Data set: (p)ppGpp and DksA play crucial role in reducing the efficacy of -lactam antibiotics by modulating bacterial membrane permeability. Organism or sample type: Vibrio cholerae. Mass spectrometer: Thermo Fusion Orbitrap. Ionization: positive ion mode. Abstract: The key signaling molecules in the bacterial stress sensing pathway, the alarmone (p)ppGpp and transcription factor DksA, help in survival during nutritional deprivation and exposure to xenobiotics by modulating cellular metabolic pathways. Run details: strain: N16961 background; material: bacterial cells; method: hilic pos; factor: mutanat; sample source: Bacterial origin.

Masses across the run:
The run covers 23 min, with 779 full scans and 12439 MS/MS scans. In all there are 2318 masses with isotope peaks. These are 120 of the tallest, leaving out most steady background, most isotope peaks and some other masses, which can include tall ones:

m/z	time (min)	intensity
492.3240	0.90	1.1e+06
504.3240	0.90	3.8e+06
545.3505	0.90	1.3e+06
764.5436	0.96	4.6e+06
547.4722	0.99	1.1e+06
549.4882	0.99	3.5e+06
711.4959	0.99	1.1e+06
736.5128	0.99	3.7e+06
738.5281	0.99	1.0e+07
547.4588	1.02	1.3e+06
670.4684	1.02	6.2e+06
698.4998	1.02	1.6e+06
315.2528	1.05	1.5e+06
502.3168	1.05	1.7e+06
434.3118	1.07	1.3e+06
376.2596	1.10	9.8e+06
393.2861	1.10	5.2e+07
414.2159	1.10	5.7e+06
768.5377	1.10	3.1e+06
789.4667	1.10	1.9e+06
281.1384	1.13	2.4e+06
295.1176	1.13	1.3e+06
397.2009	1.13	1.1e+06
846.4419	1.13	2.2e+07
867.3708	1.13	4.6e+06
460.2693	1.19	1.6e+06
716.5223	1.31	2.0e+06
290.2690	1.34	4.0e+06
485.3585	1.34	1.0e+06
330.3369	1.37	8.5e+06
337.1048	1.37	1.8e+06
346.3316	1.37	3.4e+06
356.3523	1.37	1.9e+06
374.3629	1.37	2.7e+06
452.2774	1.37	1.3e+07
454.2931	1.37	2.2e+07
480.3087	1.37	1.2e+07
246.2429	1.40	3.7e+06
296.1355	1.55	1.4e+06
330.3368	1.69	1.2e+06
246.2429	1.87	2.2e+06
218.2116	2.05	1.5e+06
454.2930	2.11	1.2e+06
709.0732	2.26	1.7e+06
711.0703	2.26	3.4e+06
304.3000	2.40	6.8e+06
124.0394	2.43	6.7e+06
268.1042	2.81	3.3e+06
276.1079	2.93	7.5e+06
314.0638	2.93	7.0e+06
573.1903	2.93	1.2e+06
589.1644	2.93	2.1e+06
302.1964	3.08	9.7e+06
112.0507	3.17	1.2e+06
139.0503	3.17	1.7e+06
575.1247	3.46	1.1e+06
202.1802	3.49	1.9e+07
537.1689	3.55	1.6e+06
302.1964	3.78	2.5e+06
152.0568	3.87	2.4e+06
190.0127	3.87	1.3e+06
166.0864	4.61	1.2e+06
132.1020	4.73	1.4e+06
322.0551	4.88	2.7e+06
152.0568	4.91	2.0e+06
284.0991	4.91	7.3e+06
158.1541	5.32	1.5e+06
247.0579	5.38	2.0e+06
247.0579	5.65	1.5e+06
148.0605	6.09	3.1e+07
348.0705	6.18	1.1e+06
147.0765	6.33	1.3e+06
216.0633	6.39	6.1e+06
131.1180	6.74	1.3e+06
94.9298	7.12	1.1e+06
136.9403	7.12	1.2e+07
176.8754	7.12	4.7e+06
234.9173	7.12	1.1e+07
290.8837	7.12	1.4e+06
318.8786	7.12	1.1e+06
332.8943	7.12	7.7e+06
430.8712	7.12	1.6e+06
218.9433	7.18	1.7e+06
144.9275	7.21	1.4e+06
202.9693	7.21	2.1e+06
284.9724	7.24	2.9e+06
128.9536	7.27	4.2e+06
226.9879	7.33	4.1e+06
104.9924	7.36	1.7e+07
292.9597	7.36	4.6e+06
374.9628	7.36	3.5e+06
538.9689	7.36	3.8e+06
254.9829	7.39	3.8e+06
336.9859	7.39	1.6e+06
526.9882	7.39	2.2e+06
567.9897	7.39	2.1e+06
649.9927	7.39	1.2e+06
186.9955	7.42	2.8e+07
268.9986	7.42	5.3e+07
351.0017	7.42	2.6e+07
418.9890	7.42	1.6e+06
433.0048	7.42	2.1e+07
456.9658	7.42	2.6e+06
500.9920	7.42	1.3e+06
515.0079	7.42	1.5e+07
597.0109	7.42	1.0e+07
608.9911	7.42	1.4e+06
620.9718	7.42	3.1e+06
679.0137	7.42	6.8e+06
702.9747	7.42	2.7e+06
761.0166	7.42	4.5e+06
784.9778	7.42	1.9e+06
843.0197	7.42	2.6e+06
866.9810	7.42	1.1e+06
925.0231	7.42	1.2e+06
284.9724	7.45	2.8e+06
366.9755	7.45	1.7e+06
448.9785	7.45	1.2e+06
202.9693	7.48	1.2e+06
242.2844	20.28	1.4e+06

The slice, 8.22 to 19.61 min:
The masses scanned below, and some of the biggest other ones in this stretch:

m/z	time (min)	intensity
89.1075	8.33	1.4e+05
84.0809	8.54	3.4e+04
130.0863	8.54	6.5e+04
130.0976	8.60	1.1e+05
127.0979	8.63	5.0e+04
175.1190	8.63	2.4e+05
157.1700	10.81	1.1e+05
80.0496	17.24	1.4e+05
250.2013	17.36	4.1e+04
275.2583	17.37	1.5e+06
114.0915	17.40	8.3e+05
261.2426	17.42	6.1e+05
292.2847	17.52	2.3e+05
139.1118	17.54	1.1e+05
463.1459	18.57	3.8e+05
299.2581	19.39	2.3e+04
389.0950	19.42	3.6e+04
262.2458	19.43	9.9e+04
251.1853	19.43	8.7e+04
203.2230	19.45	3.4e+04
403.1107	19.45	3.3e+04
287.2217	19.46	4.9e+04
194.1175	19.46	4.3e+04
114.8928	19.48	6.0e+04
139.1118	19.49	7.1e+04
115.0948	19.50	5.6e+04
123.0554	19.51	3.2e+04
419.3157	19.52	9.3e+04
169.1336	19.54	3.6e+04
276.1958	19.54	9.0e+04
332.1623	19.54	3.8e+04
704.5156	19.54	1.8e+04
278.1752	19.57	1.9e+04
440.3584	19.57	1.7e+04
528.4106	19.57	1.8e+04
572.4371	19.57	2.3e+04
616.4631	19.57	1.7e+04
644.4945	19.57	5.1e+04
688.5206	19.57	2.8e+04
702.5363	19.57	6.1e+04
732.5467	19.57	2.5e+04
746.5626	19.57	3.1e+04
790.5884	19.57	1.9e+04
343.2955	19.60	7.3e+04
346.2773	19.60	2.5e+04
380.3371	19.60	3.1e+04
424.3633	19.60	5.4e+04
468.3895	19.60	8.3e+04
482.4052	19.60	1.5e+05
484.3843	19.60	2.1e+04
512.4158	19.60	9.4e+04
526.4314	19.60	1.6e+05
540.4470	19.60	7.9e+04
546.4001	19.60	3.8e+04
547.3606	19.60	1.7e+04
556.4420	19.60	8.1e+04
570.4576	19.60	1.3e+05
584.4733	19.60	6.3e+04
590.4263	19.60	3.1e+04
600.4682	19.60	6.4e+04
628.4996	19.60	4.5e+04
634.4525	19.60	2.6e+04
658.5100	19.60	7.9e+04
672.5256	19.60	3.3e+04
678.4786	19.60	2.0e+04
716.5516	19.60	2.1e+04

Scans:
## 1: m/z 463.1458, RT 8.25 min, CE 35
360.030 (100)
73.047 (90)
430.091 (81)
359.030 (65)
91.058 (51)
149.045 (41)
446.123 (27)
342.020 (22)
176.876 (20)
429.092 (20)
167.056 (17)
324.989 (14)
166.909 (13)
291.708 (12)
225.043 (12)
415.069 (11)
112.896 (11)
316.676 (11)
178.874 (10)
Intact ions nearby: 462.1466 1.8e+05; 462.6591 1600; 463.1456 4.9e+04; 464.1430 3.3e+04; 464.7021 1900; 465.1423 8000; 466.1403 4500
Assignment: Likely siloxane background ion.

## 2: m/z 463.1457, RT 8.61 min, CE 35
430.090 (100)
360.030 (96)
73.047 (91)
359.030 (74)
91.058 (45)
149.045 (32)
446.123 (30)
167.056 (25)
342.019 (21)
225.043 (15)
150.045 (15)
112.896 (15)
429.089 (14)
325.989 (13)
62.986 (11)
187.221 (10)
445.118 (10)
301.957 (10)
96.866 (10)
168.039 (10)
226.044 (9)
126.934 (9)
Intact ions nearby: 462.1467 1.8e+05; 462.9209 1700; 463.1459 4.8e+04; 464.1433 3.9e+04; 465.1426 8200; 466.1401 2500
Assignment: Likely siloxane background ion.

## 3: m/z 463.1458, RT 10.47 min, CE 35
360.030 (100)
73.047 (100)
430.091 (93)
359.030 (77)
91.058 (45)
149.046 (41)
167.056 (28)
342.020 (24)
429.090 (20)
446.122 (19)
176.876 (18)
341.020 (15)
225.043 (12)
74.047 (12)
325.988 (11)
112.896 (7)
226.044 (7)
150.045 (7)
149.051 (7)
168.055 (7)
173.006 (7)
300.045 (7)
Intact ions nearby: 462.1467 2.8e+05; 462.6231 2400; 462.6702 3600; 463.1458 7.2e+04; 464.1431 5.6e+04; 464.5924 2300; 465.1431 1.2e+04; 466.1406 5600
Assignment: Likely siloxane background ion.

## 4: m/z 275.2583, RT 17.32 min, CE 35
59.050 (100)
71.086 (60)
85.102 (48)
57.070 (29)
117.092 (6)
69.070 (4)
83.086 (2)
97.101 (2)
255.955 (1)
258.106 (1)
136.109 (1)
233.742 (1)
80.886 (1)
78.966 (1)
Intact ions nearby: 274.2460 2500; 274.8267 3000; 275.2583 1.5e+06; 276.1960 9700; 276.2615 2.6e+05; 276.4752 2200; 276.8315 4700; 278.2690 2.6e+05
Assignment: Likely formula C16H34O3 ([M+H]+, ion C16H35O3+).
Chance of each structure for C16H34O3 [M+H]+:
- 1-(1-decoxypropan-2-yloxy)propan-2-ol, CCCCCCCCCCOCC(C)OCC(C)O, p=0.11
- CC(C)CCCC(C)CCOCC(C)OCC(C)O (in silico), p=0.08
- other, p=0.81
Fragment ions:
- 57.070 C4H9+
- 59.050 C3H7O+
- 71.086 C5H11+
- 85.102 C6H13+
- 117.092 C6H13O2+

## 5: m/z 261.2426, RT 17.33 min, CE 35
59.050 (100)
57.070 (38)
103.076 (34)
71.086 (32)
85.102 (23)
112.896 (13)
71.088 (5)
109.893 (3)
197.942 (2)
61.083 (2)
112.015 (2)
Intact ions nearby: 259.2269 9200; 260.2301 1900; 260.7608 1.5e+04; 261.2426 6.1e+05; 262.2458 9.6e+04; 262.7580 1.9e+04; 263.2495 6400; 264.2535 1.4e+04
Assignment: Likely formula C15H32O3 ([M+H]+, ion C15H33O3+). Likely class: Organooxygen compounds.
Chance of each structure for C15H32O3 [M+H]+:
- 1-[2-(2-methoxyethoxy)ethoxy]decane, CCCCCCCCCCOCCOCCOC, p=0.45
- other, p=0.55
Fragment ions:
- 57.070 C4H9+
- 59.050 C3H7O+
- 71.086 C5H11+
- 85.102 C6H13+
- 103.076 C5H11O2+

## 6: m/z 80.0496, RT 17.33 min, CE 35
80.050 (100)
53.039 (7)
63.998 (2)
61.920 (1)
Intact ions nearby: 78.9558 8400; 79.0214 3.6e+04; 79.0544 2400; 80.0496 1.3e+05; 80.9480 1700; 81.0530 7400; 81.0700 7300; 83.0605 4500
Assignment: Ion formula C5H6N+; adduct and structure open. May be an in-source fragment.
Fragment ions:
- 53.039 C4H5+
- 80.050 precursor

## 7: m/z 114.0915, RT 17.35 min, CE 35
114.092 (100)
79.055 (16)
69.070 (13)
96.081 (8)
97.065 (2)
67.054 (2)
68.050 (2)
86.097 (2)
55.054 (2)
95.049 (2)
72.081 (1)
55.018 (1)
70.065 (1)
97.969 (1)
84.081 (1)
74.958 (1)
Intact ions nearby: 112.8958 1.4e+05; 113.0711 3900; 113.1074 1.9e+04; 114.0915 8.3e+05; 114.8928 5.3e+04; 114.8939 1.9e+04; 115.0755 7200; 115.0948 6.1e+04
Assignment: Ion formula C6H12NO+; adduct and structure open.
Fragment ions:
- 55.018 C3H3O+
- 55.054 C4H7+
- 67.054 C5H7+
- 68.050 C4H6N+
- 69.070 C5H9+
- 70.065 C4H8N+
- 72.081 C4H10N+
- 79.055 C6H7+
- 86.097 C5H12N+
- 96.081 C6H10N+
- 97.065 C6H9O+
- 114.092 precursor

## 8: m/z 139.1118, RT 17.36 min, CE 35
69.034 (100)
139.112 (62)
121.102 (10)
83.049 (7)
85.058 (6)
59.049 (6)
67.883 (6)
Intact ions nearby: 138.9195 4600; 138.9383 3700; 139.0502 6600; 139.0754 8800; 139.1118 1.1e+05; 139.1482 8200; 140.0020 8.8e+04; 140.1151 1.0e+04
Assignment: Ion formula C9H15O+; adduct and structure open.
Fragment ions:
- 59.049 C3H7O+
- 69.034 C4H5O+
- 83.049 C5H7O+
- 121.102 C9H13+
- 139.112 precursor

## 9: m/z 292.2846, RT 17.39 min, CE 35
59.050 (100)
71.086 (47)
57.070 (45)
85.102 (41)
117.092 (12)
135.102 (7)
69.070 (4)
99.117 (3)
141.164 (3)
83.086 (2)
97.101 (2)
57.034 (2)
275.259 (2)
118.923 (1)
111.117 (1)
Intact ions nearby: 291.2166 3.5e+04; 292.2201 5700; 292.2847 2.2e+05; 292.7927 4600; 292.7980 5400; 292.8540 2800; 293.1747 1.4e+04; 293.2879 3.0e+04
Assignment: Likely formula C16H34O3 ([M+NH4]+, ion C16H38NO3+).
Fragment ions:
- 57.070 C4H9+
- 59.050 C3H7O+
- 71.086 C5H11+
- 85.102 C6H13+
- 117.092 C6H13O2+
- 135.102 C6H15O3+

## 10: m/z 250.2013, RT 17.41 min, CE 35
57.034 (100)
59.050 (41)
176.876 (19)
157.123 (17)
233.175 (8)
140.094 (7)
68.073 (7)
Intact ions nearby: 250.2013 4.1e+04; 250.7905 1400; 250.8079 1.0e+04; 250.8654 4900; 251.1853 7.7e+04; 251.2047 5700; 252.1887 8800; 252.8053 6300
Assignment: Best ion formula, uncertain: C12H28NO4+.
Chance of each structure for C12H24O4 [M+NH4]+:
- C=CCOCC(C)OCC(C)OCC(C)O, p=0.31
- 2-[2-(2-prop-2-enoxypropoxy)propoxy]propan-1-ol, C=CCOC(C)COC(C)COC(C)CO, p=0.05
- other, p=0.64
Fragment ions:
- 57.034 C3H5O+
- 59.050 C3H7O+
- 157.123 C9H17O2+
- 233.175 C12H25O4+

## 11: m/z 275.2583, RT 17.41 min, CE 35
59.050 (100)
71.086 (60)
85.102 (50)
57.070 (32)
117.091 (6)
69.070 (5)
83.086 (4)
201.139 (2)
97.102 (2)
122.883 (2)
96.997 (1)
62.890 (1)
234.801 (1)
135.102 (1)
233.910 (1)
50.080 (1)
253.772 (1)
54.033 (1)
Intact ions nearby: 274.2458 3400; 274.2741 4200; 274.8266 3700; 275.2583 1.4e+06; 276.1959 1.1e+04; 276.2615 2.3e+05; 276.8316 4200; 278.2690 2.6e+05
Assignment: Likely formula C16H34O3 ([M+H]+, ion C16H35O3+).
Chance of each structure for C16H34O3 [M+H]+:
- 1-(1-decoxypropan-2-yloxy)propan-2-ol, CCCCCCCCCCOCC(C)OCC(C)O, p=0.11
- CC(C)CCCC(C)CCOCC(C)OCC(C)O (in silico), p=0.08
- other, p=0.81
Fragment ions:
- 57.070 C4H9+
- 59.050 C3H7O+
- 69.070 C5H9+
- 71.086 C5H11+
- 85.102 C6H13+
- 117.091 C6H13O2+

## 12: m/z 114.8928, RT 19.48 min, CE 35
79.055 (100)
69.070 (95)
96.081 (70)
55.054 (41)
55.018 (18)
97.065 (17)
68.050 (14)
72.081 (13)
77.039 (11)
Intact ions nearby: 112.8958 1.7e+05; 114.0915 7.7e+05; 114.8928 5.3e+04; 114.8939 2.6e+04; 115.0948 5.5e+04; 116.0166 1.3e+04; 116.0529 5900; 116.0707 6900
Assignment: No confident formula. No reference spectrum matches. The spectrum may be mixed.

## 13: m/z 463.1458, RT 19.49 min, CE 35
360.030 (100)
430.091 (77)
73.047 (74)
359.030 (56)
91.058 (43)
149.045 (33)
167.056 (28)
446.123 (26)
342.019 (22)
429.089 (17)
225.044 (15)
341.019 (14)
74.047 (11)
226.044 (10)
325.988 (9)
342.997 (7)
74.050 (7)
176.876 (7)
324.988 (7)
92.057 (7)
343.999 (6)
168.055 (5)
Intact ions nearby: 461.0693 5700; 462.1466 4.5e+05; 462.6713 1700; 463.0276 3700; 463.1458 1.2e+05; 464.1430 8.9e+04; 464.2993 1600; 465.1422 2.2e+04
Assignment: Likely siloxane background ion.

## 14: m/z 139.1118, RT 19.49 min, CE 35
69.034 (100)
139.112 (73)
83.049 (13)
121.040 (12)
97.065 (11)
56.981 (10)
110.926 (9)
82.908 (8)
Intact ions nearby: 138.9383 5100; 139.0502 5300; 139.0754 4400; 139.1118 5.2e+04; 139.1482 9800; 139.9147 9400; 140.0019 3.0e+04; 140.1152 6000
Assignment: [M+H]+ of C9H14O; best candidate, uncertain: Isophorone, CC1=CC(=O)CC(C)(C)C1.
Chance of each structure for C9H14O [M+H]+:
- Isophorone, CC1=CC(=O)CC(C)(C)C1, p=0.51
- 3,4,5-trimethylcyclohex-2-en-1-one, CC1=CC(=O)CC(C)C1C, p=0.07
- 4-ethyl-3,4-dimethylcyclopent-2-en-1-one, CCC1(C)CC(=O)C=C1C, p=0.05
- 5-ethyl-3-methylcyclohex-2-en-1-one, CCC1CC(=O)C=C(C)C1, p=0.03
- other, p=0.34
Fragment ions:
- 69.034 C4H5O+
- 83.049 C5H7O+
- 97.065 C6H9O+
- 139.112 precursor

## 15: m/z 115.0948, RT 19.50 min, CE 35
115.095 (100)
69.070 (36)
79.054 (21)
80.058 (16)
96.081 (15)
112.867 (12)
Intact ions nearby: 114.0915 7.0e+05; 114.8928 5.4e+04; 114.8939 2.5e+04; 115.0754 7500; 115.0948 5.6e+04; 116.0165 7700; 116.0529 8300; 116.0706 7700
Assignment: [M+H]+ of C6H11NO; best candidate, uncertain: Caprolactam, OC1=NCCCCC1. What was isolated is the M+1 isotope of that ion. The spectrum may be mixed.

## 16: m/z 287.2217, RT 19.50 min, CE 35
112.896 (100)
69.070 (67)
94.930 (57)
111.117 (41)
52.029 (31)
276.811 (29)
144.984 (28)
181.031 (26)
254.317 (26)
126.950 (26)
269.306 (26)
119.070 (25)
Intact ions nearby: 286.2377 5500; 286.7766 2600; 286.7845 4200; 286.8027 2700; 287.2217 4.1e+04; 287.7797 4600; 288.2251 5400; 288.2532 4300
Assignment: Best ion formula, uncertain: C16H31O4+. This scan alone may not settle the call. Some main peaks are unassigned, so the spectrum may be mixed.

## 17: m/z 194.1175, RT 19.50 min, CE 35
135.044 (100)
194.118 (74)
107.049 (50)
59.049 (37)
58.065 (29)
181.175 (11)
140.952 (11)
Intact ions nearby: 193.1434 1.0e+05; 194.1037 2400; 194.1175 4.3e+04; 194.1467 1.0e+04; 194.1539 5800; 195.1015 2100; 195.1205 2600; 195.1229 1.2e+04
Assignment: Tentatively (4-carboxyphenyl)methyl-trimethylazanium, C[N+](C)(C)Cc1ccc(C(=O)O)cc1 or a related isomer (C11H16NO2, [M]+).
Chance of each structure for C11H16NO2 [M]+:
- (4-carboxyphenyl)methyl-trimethylazanium, C[N+](C)(C)Cc1ccc(C(=O)O)cc1, p=0.33
- (3-carboxyphenyl)methyl-trimethylazanium, C[N+](C)(C)Cc1cccc(C(=O)O)c1, p=0.06
- other, p=0.61
Fragment ions:
- 58.065 C3H8N+
- 59.049 C3H7O+
- 107.049 C7H7O+
- 135.044 C8H7O2+
- 194.118 precursor

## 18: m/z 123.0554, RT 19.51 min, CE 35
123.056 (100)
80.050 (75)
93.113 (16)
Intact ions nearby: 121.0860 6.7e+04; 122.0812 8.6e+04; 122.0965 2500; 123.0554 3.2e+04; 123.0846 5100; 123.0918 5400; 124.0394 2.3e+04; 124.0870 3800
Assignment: Likely formula C6H6N2O ([M+H]+, ion C6H7N2O+). This scan alone may not settle the call.
Chance of each structure for C6H6N2O [M+H]+:
- Nicotinamide, NC(=O)c1cccnc1, p=0.44
- Isonicotinamide, NC(=O)c1ccncc1, p=0.21
- 4H-pyrrolo[1,2-e][1,2,5]oxadiazine, C1=NOc2cccn2C1, p=0.08
- other, p=0.27
Fragment ions:
- 80.050 C5H6N+
- 123.056 precursor

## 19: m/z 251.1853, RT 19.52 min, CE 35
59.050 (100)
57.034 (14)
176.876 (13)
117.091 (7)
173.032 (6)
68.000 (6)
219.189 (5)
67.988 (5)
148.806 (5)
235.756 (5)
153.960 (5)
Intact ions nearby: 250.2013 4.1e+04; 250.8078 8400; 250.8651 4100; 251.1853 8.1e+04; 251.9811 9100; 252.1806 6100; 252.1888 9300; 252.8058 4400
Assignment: [M+H]+ of C12H26O5; best candidate, uncertain: Tetrapropylene glycol, CC(O)COC(C)COC(C)COC(C)CO. This scan alone may not settle the call.
Chance of each structure for C12H26O5 [M+H]+:
- Tetrapropylene glycol, CC(O)COC(C)COC(C)COC(C)CO, p=0.58
- CC(O)COC(C)COCC(C)OCC(C)O, p=0.05
- other, p=0.37
Fragment ions:
- 57.034 C3H5O+
- 59.050 C3H7O+
- 117.091 C6H13O2+

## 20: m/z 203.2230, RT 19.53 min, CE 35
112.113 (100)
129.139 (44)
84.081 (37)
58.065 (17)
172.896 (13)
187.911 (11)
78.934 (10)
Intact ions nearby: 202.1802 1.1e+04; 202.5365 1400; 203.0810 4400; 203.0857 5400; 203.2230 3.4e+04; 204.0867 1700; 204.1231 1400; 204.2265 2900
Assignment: Spermine, NCCCNCCCCNCCCN; C10H26N4, [M+H]+. No standard was run. Some main peaks are unassigned, so the spectrum may be mixed.

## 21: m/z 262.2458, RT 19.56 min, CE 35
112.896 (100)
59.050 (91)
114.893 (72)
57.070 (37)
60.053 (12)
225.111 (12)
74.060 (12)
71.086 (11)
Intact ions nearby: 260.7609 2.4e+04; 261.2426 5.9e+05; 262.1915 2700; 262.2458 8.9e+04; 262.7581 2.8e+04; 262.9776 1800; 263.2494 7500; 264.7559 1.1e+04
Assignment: Ion formula C15H33O3+; adduct and structure open. What was isolated is the M+1 isotope of that ion.

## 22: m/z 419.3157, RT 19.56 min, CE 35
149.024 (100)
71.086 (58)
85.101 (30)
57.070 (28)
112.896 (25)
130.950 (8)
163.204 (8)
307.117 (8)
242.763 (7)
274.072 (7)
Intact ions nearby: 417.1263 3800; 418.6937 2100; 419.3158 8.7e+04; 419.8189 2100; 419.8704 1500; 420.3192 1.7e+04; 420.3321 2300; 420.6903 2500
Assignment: Ranked ion formulas (unconfirmed): C26H43O4+ 0.76. The first would be C26H42O4 as [M+H]+. Assuming C26H43O4+: peaks explained: 149.024 C8H5O3+, 85.101 C6H13+, 71.086 C5H11+, 57.070 C4H9+. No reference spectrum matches.

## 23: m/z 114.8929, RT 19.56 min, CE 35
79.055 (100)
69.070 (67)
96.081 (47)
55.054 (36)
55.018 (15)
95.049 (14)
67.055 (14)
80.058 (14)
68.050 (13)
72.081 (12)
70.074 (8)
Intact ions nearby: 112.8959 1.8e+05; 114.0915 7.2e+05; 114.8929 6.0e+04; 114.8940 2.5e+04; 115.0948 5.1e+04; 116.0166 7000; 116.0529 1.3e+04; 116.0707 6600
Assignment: No confident formula. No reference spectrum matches. The spectrum may be mixed.

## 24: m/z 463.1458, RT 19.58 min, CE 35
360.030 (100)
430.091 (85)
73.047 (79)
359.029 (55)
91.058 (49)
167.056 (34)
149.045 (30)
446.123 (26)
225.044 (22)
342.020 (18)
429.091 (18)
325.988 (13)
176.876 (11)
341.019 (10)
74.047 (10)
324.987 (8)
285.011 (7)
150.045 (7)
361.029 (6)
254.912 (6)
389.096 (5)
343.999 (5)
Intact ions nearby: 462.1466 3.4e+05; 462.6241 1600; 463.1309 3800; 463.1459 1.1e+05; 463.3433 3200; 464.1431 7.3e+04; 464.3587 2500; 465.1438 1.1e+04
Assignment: Likely siloxane background ion.

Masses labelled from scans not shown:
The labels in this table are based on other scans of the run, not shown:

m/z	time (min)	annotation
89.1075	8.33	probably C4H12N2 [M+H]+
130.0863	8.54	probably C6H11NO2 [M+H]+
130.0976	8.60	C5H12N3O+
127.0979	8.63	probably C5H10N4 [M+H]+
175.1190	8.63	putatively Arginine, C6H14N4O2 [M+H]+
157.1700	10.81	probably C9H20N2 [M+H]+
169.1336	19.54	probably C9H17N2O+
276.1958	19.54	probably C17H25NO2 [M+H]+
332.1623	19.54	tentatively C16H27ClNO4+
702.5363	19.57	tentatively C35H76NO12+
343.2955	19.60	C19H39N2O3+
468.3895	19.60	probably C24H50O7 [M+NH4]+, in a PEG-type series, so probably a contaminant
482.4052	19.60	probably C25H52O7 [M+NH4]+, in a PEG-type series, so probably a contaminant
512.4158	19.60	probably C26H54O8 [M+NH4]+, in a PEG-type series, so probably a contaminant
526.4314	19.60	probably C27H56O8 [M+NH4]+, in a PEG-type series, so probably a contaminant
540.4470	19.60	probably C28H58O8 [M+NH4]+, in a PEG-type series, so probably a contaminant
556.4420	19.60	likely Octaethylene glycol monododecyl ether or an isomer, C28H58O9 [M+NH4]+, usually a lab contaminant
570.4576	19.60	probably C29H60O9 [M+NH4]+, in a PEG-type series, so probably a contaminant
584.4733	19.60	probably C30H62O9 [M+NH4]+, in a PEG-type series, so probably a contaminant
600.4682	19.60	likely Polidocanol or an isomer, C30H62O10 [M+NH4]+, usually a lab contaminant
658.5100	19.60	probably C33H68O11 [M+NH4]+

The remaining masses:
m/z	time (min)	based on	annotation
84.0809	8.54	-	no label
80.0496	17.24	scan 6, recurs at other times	C5H6N+ (perhaps background, or a peak's tail)
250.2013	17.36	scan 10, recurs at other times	tentatively C12H28NO4+ (perhaps background, or a peak's tail)
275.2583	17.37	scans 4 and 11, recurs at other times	probably C16H34O3 [M+H]+ (perhaps background, or a peak's tail)
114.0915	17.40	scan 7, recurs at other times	C6H12NO+ (perhaps background, or a peak's tail)
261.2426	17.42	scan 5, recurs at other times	probably C15H32O3 [M+H]+ (perhaps background, or a peak's tail)
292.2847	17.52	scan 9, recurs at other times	probably C16H34O3 [M+NH4]+ (perhaps background, or a peak's tail)
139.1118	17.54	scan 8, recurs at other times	C9H15O+ (perhaps background, or a peak's tail)
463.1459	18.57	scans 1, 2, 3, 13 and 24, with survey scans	probably an isotope peak of 462.1469
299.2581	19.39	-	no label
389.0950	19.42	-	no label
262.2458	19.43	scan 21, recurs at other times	perhaps an isotope peak of C15H33O3+ (perhaps background, or a peak's tail)
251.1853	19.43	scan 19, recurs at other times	tentatively Tetrapropylene glycol, C12H26O5 [M+H]+, usually a lab contaminant (perhaps background, or a peak's tail)
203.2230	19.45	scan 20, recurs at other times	likely Spermine, C10H26N4 [M+H]+ (the spectrum may be mixed) (perhaps background, or a peak's tail)
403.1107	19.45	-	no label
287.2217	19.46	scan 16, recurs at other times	tentatively C16H31O4+ (the spectrum may be mixed) (perhaps background, or a peak's tail)
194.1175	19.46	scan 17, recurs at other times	tentatively (4-carboxyphenyl)methyl-trimethylazanium or an isomer, C11H16NO2 [M]+, usually a lab contaminant (perhaps background, or a peak's tail)
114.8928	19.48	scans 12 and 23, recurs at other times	no label (perhaps background, or a peak's tail)
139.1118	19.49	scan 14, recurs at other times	tentatively Isophorone, C9H14O [M+H]+ (perhaps background, or a peak's tail)
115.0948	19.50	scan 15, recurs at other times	perhaps an isotope peak of C6H12NO+ (perhaps background, or a peak's tail)
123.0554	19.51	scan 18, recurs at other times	probably C6H6N2O [M+H]+ (perhaps background, or a peak's tail)
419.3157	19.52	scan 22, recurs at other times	no label (perhaps background, or a peak's tail)
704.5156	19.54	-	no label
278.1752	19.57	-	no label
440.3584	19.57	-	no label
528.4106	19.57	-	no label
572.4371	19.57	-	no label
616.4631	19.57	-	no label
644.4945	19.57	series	probably an ethoxylated polymer, in a series 44.026 Da apart in neutral mass
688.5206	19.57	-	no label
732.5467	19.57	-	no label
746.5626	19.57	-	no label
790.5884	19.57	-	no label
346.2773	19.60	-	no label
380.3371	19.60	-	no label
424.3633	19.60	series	probably an ethoxylated polymer, in a series 44.026 Da apart in neutral mass
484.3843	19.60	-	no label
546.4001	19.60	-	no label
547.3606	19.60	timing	probably [M+K]+ of the molecule that gives 526.4314 (C27H56O8), in a PEG-type series, so probably a contaminant
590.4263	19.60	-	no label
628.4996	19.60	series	probably an ethoxylated polymer, in a series 44.026 Da apart in neutral mass
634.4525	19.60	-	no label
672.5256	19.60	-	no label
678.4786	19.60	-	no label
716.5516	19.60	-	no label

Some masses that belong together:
- At 19.60 min, 2 masses probably come from one molecule, C27H56O8, in a PEG-type series, so probably a contaminant: 526.4314 [M+NH4]+ and 547.3606 [M+K]+.